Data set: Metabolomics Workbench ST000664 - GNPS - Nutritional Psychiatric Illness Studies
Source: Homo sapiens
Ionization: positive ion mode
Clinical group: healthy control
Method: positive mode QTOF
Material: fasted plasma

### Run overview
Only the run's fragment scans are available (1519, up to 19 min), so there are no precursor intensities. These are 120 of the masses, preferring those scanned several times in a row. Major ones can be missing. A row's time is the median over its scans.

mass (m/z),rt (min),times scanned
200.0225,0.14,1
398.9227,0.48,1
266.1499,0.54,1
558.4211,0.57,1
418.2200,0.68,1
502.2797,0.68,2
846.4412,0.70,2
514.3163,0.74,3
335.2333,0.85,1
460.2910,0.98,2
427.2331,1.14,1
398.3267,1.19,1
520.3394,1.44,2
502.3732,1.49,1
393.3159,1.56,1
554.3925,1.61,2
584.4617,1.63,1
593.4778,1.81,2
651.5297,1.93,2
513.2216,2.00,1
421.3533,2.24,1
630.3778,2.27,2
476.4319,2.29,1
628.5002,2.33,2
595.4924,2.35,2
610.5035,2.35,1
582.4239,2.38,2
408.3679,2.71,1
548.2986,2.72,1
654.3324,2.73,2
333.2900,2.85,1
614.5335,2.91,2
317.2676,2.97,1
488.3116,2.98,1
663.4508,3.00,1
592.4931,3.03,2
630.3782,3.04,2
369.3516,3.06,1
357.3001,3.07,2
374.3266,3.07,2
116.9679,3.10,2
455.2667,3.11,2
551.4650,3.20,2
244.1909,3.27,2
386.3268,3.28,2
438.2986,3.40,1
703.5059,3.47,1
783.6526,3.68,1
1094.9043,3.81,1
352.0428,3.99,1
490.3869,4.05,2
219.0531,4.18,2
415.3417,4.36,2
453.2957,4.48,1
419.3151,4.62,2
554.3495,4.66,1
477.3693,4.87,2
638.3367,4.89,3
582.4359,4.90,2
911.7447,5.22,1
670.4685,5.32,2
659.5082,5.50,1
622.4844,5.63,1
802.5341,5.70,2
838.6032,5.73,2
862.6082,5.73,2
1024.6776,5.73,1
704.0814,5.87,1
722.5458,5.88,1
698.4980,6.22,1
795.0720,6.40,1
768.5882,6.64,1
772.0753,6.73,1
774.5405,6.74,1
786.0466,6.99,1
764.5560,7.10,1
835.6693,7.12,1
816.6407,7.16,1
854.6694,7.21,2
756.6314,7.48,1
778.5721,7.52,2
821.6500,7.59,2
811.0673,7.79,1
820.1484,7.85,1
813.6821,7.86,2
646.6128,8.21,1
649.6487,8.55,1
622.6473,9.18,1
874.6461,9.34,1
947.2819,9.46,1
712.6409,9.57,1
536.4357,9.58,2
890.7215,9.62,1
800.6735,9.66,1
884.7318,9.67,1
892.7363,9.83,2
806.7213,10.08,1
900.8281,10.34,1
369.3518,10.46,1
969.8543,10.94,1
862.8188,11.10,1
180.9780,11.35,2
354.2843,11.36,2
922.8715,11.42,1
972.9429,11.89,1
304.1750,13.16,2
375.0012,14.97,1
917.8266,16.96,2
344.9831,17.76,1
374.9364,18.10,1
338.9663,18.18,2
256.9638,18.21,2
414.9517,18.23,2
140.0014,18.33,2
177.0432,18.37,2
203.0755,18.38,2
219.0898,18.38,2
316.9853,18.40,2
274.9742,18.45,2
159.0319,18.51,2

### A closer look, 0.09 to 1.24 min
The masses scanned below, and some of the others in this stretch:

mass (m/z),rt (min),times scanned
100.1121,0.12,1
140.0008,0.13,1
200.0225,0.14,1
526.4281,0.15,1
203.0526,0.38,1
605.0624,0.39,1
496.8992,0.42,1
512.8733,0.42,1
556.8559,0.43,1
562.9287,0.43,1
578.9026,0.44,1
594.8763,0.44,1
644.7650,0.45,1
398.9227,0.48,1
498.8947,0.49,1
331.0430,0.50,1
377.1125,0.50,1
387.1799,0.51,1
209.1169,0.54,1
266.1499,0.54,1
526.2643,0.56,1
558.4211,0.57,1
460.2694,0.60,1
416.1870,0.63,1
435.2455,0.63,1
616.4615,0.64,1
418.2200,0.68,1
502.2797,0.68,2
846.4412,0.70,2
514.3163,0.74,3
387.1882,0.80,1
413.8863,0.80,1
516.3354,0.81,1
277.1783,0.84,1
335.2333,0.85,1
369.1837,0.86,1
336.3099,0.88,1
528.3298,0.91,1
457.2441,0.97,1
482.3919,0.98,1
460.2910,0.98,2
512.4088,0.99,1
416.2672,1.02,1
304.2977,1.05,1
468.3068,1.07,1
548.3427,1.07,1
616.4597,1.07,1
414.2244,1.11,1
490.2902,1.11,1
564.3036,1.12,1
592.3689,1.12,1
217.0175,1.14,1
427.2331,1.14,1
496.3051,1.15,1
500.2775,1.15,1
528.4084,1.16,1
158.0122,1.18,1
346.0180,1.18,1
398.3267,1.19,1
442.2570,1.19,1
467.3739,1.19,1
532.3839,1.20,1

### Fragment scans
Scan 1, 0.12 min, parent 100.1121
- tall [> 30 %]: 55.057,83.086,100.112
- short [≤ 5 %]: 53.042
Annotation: The ion is C6H14N+.

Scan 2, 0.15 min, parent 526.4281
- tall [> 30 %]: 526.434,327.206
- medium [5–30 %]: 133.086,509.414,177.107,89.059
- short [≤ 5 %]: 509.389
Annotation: Level 2: C34H55NO3 | [M+H]+ | CC(CCC(=O)NC12CC3CC(CC(C3)C1)C2)C1CCC2C3C(O)CC4CC(O)CCC4(C)C3CCC12C

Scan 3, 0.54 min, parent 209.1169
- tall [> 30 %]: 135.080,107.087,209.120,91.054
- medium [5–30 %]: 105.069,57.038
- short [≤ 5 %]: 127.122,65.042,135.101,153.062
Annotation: The ion is C12H17O3+.
Fragment ions:
  91.054 = C7H7+ (loss of C5H10O3)
  105.069 = C8H9+ (loss of C4H8O3)
  107.087 = C8H11+ (loss of C4H6O3)
  135.080 = C9H11O+ (loss of C3H6O2)
  209.120 = C12H17O3+ precursor

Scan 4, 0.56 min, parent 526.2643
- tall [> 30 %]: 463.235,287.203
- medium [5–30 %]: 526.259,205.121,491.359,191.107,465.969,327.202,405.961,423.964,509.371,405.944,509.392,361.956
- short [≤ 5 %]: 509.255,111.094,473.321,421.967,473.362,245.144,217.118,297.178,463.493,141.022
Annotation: Likely formula C26H36O10 ([M+NH4]+, ion C26H40NO10+). This scan alone may not settle the call.
Fragment ions:
  191.107 = C12H15O2+
  205.121 = C13H17O2+
  287.203 = C19H27O2+
  327.202 = C14H31O8+ (loss of C12H9NO2)
  463.235 = C25H35O8+ (loss of CH5NO2)

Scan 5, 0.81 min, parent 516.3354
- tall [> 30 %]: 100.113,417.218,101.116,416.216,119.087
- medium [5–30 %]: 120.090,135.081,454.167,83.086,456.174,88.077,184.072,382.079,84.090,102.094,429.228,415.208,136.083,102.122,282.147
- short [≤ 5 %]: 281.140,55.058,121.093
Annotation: Low-mass fragments fit 119.087 C9H11+, 100.113 C6H14N+, 88.077 C4H10NO+, 83.086 C6H11+.

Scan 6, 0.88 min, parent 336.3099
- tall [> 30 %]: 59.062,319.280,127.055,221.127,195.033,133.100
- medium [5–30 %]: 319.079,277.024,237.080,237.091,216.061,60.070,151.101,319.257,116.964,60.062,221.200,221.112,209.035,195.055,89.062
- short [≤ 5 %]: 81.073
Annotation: Best ion formula, uncertain: C18H42NO4+. The call may need more than this one scan.

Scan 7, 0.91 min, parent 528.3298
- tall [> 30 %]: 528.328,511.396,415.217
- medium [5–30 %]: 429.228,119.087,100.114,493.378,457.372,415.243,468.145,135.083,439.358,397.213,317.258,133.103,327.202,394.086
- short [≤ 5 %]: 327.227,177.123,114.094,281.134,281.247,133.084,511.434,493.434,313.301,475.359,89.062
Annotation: Low-mass fragments fit 133.103 C10H13+, 100.114 C6H14N+.

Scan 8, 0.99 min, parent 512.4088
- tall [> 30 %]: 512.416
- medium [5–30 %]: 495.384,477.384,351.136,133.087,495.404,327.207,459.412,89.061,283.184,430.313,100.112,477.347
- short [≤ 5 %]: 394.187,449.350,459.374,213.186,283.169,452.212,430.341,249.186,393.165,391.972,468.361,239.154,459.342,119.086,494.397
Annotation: Precursor loses NH3 to 495.384. Low-mass fragments fit 119.086 C9H11+, 100.112 C6H14N+.

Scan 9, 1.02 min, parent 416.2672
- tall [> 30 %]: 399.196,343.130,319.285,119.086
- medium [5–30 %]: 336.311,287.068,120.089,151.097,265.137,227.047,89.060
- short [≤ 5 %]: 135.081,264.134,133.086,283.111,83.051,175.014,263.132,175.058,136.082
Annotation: Precursor loses SO3 to 336.311. Low-mass fragments fit 119.086 C9H11+, 89.060 C4H9O2+.

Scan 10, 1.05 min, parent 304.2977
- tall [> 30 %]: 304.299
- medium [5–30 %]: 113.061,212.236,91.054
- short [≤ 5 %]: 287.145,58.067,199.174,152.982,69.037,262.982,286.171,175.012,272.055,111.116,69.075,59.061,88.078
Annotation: Low-mass fragments fit 91.054 C7H7+. Often a marker: 91.054 (benzyl or tropylium); isomers are possible.

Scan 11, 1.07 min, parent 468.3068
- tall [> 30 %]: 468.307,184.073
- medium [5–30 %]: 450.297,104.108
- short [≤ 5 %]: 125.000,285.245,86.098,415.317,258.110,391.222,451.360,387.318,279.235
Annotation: [M+H]+ of LPC 14:0, C22H46NO7P (rule-based lipid annotation).
Fragment ions:
  104.108 = C5H14NO+
  125.000 = C2H6O4P+
  184.073 = C5H15NO4P+
  258.110 = C8H21NO6P+
  285.245 = C17H33O3+ (loss of C5H14NO4P)
  450.297 = C22H45NO6P+ (loss of H2O)
  468.307 = C22H47NO7P+ precursor

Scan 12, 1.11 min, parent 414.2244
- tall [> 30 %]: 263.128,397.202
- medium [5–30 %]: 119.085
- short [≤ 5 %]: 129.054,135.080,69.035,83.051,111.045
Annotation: Likely formula C24H28O5 ([M+NH4]+, ion C24H32NO5+).
Fragment ions:
  119.085 = C9H11+
  263.128 = C15H19O4+ (loss of C9H13NO)
  397.202 = C24H29O5+ (loss of NH3)

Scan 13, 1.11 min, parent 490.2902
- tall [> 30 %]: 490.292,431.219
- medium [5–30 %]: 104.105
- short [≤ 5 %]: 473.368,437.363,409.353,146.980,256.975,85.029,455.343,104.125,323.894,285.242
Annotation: Appears at about the same time as scan 11, and the two masses fit one molecule, C22H46NO7P, as [M+H]+ there and [M+Na]+ here. Tentatively the lipid LPC 14:0 (C22H46NO7P, [M+Na]+).
Fragment ions:
  85.029 = C4H5O2+
  431.219 = C19H37NaO7P+ (loss of C3H9N)
  490.292 = C22H46NNaO7P+ precursor

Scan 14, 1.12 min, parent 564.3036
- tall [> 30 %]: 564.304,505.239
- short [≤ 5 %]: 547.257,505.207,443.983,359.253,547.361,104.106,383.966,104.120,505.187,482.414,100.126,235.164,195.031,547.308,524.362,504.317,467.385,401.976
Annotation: The ion is C28H48NNaO7P+. This ion alone may not settle the call.

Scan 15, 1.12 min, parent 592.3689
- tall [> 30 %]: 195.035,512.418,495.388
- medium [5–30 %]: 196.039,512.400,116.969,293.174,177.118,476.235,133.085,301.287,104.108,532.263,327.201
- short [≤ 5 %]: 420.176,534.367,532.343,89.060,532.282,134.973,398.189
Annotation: Precursor loses SO3 to 512.418. Low-mass fragments fit 104.108 C5H14NO+.

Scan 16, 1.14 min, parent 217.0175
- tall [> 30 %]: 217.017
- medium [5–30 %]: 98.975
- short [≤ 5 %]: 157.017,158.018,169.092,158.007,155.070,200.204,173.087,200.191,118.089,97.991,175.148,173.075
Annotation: Reads as metal adduct ion.

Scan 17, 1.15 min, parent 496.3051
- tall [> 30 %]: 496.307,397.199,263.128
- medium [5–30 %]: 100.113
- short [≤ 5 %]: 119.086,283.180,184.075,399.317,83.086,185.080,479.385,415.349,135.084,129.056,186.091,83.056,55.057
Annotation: Low-mass fragments fit 119.086 C9H11+, 100.113 C6H14N+, 83.086 C6H11+. Candidate ion formulas, none certain: C30H42NO5+, score 0.43; C23H47NO8P+, score 0.11.

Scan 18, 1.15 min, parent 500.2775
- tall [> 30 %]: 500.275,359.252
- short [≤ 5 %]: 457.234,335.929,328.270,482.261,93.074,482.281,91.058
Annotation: Best ion formula, uncertain: C25H43NO7P+. This scan alone may not settle the call.
Fragment ions:
  457.234 = C23H38O7P+ (loss of C2H5N)
  500.275 = C25H43NO7P+ precursor

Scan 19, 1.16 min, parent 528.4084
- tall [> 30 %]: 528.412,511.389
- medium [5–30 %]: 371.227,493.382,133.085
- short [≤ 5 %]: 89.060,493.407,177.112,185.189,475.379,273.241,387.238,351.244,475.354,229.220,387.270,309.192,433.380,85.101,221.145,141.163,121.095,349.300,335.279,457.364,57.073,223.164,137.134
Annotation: [M+NH4]+ of C26H54O9; a weak lead is CCCCCCCCCCOCCOCCOCCOCCOCCOCCOCCOCCO or something close to it.
Fragment ions:
  85.101 = C6H13+
  89.060 = C4H9O2+
  177.112 = C8H17O4+
  185.189 = C12H25O+
  371.227 = C16H35O9+ (loss of C10H23N)
  511.389 = C26H55O9+ (loss of NH3)
  528.412 = C26H58NO9+ precursor

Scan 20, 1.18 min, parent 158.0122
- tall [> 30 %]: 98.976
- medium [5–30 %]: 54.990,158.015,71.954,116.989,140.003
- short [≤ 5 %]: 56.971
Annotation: Reads as inorganic or metal-containing ion.

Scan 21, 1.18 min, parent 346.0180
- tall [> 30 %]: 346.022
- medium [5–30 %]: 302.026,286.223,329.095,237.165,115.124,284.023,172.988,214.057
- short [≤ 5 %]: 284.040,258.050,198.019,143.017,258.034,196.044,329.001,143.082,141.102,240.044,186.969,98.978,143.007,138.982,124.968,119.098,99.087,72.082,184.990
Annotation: Low-mass fragments fit 115.124 C6H15N2+.

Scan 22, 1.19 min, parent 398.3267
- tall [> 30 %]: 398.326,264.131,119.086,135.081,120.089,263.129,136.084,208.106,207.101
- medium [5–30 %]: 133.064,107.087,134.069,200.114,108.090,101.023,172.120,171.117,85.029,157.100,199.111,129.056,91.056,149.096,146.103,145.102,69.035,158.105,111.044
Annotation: Best ion formula, uncertain: C23H44NO4+.

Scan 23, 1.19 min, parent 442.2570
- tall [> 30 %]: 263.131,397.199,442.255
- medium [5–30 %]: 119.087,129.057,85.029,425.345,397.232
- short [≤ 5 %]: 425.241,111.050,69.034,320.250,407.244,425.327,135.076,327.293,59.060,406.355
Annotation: Precursor loses C2H7N to 397.199. Low-mass fragments fit 119.087 C9H11+, 85.029 C4H5O2+.

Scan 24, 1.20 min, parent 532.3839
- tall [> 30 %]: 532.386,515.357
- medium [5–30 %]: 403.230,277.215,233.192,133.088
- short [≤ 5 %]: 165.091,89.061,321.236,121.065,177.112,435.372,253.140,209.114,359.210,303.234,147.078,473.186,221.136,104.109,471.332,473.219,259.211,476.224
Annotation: [M+NH4]+ of C28H50O8, probably CC(C)(C)CC(C)(C)c1ccc(OCCOCCOCCOCCOCCOCCOCCO)cc1.
Fragment ions:
  121.065 = C8H9O+
  165.091 = C10H13O2+
  233.192 = C16H25O+ (piece *CCOc1ccc(C(C)(C)CC(C)(C)C)cc1)
  277.215 = C18H29O2+ (piece *CCOCCOc1ccc(C(C)(C)CC(C)(C)C)cc1)
  359.210 = C18H31O7+ (loss of C10H23NO)
  515.357 = C28H51O8+ (loss of NH3)
  532.386 = C28H54NO8+ precursor
Ranked candidates for C28H50O8 [M+NH4]+:
  CC(C)(C)CC(C)(C)c1ccc(OCCOCCOCCOCCOCCOCCOCCO)cc1 74%
  CCCCCC(C)(C)c1ccc(OCCOCCOCCOCCOCCOCCOCCO)cc1 4%
  other 22%

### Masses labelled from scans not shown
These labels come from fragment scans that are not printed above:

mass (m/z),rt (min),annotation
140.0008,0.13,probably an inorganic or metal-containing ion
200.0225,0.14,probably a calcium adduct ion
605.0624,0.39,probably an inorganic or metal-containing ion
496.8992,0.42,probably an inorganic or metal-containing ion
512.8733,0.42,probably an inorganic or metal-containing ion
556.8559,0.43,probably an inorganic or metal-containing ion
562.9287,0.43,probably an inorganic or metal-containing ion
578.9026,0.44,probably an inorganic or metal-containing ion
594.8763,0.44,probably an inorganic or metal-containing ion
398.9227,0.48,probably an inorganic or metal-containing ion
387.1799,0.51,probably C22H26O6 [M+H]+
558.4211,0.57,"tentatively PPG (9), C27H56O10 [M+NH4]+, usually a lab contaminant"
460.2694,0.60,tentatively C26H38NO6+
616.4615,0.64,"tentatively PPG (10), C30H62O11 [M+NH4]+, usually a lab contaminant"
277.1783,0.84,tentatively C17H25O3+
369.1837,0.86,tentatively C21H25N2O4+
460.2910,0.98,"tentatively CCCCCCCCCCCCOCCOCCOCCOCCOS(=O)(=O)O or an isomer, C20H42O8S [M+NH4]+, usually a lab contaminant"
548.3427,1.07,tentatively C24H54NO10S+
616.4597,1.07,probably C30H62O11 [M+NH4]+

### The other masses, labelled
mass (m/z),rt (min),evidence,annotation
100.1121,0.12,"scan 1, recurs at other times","probably C6H14N+ (perhaps background, or a peak's tail)"
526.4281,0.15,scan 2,"putatively CC(CCC(=O)NC12CC3CC(CC(C3)C1)C2)C1CCC2C3C(O)CC4CC(O)CCC4(C)C3CCC12C, C34H55NO3 [M+H]+"
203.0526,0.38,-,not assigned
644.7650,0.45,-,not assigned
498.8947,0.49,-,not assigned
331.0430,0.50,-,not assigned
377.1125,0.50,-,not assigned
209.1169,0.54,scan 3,C12H17O3+
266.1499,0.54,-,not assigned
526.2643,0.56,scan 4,probably C26H36O10 [M+NH4]+
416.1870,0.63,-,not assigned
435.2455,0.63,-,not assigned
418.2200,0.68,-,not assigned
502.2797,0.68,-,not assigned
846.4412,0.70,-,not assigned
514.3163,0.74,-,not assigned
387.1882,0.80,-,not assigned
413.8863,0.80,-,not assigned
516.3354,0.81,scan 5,not assigned
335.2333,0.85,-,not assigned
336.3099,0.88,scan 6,tentatively C18H42NO4+
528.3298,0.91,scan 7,not assigned
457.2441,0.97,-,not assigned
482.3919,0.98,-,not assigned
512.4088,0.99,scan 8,not assigned
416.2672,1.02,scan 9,not assigned
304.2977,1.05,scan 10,not assigned
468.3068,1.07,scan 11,"LPC 14:0, C22H46NO7P [M+H]+"
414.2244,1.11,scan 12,probably C24H28O5 [M+NH4]+
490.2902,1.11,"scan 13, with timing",probably [M+Na]+ of the molecule that gives 468.3068 (LPC 14:0)
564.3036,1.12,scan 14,probably C28H48NNaO7P+
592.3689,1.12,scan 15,not assigned
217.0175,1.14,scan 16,probably a metal adduct ion
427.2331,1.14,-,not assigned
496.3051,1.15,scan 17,not assigned
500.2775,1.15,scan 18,tentatively C25H43NO7P+
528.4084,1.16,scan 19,"tentatively CCCCCCCCCCOCCOCCOCCOCCOCCOCCOCCOCCO or an isomer, C26H54O9 [M+NH4]+, usually a lab contaminant"
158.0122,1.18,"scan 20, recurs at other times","probably an inorganic or metal-containing ion (perhaps background, or a peak's tail)"
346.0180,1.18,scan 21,not assigned
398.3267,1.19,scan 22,tentatively C23H44NO4+
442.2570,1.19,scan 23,not assigned
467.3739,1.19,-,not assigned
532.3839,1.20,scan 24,"likely CC(C)(C)CC(C)(C)c1ccc(OCCOCCOCCOCCOCCOCCOCCO)cc1, C28H50O8 [M+NH4]+, usually a lab contaminant"

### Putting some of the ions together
- At 1.07 min, 2 masses probably come from one molecule, LPC 14:0 (C22H46NO7P): 468.3068 [M+H]+ and 490.2902 [M+Na]+.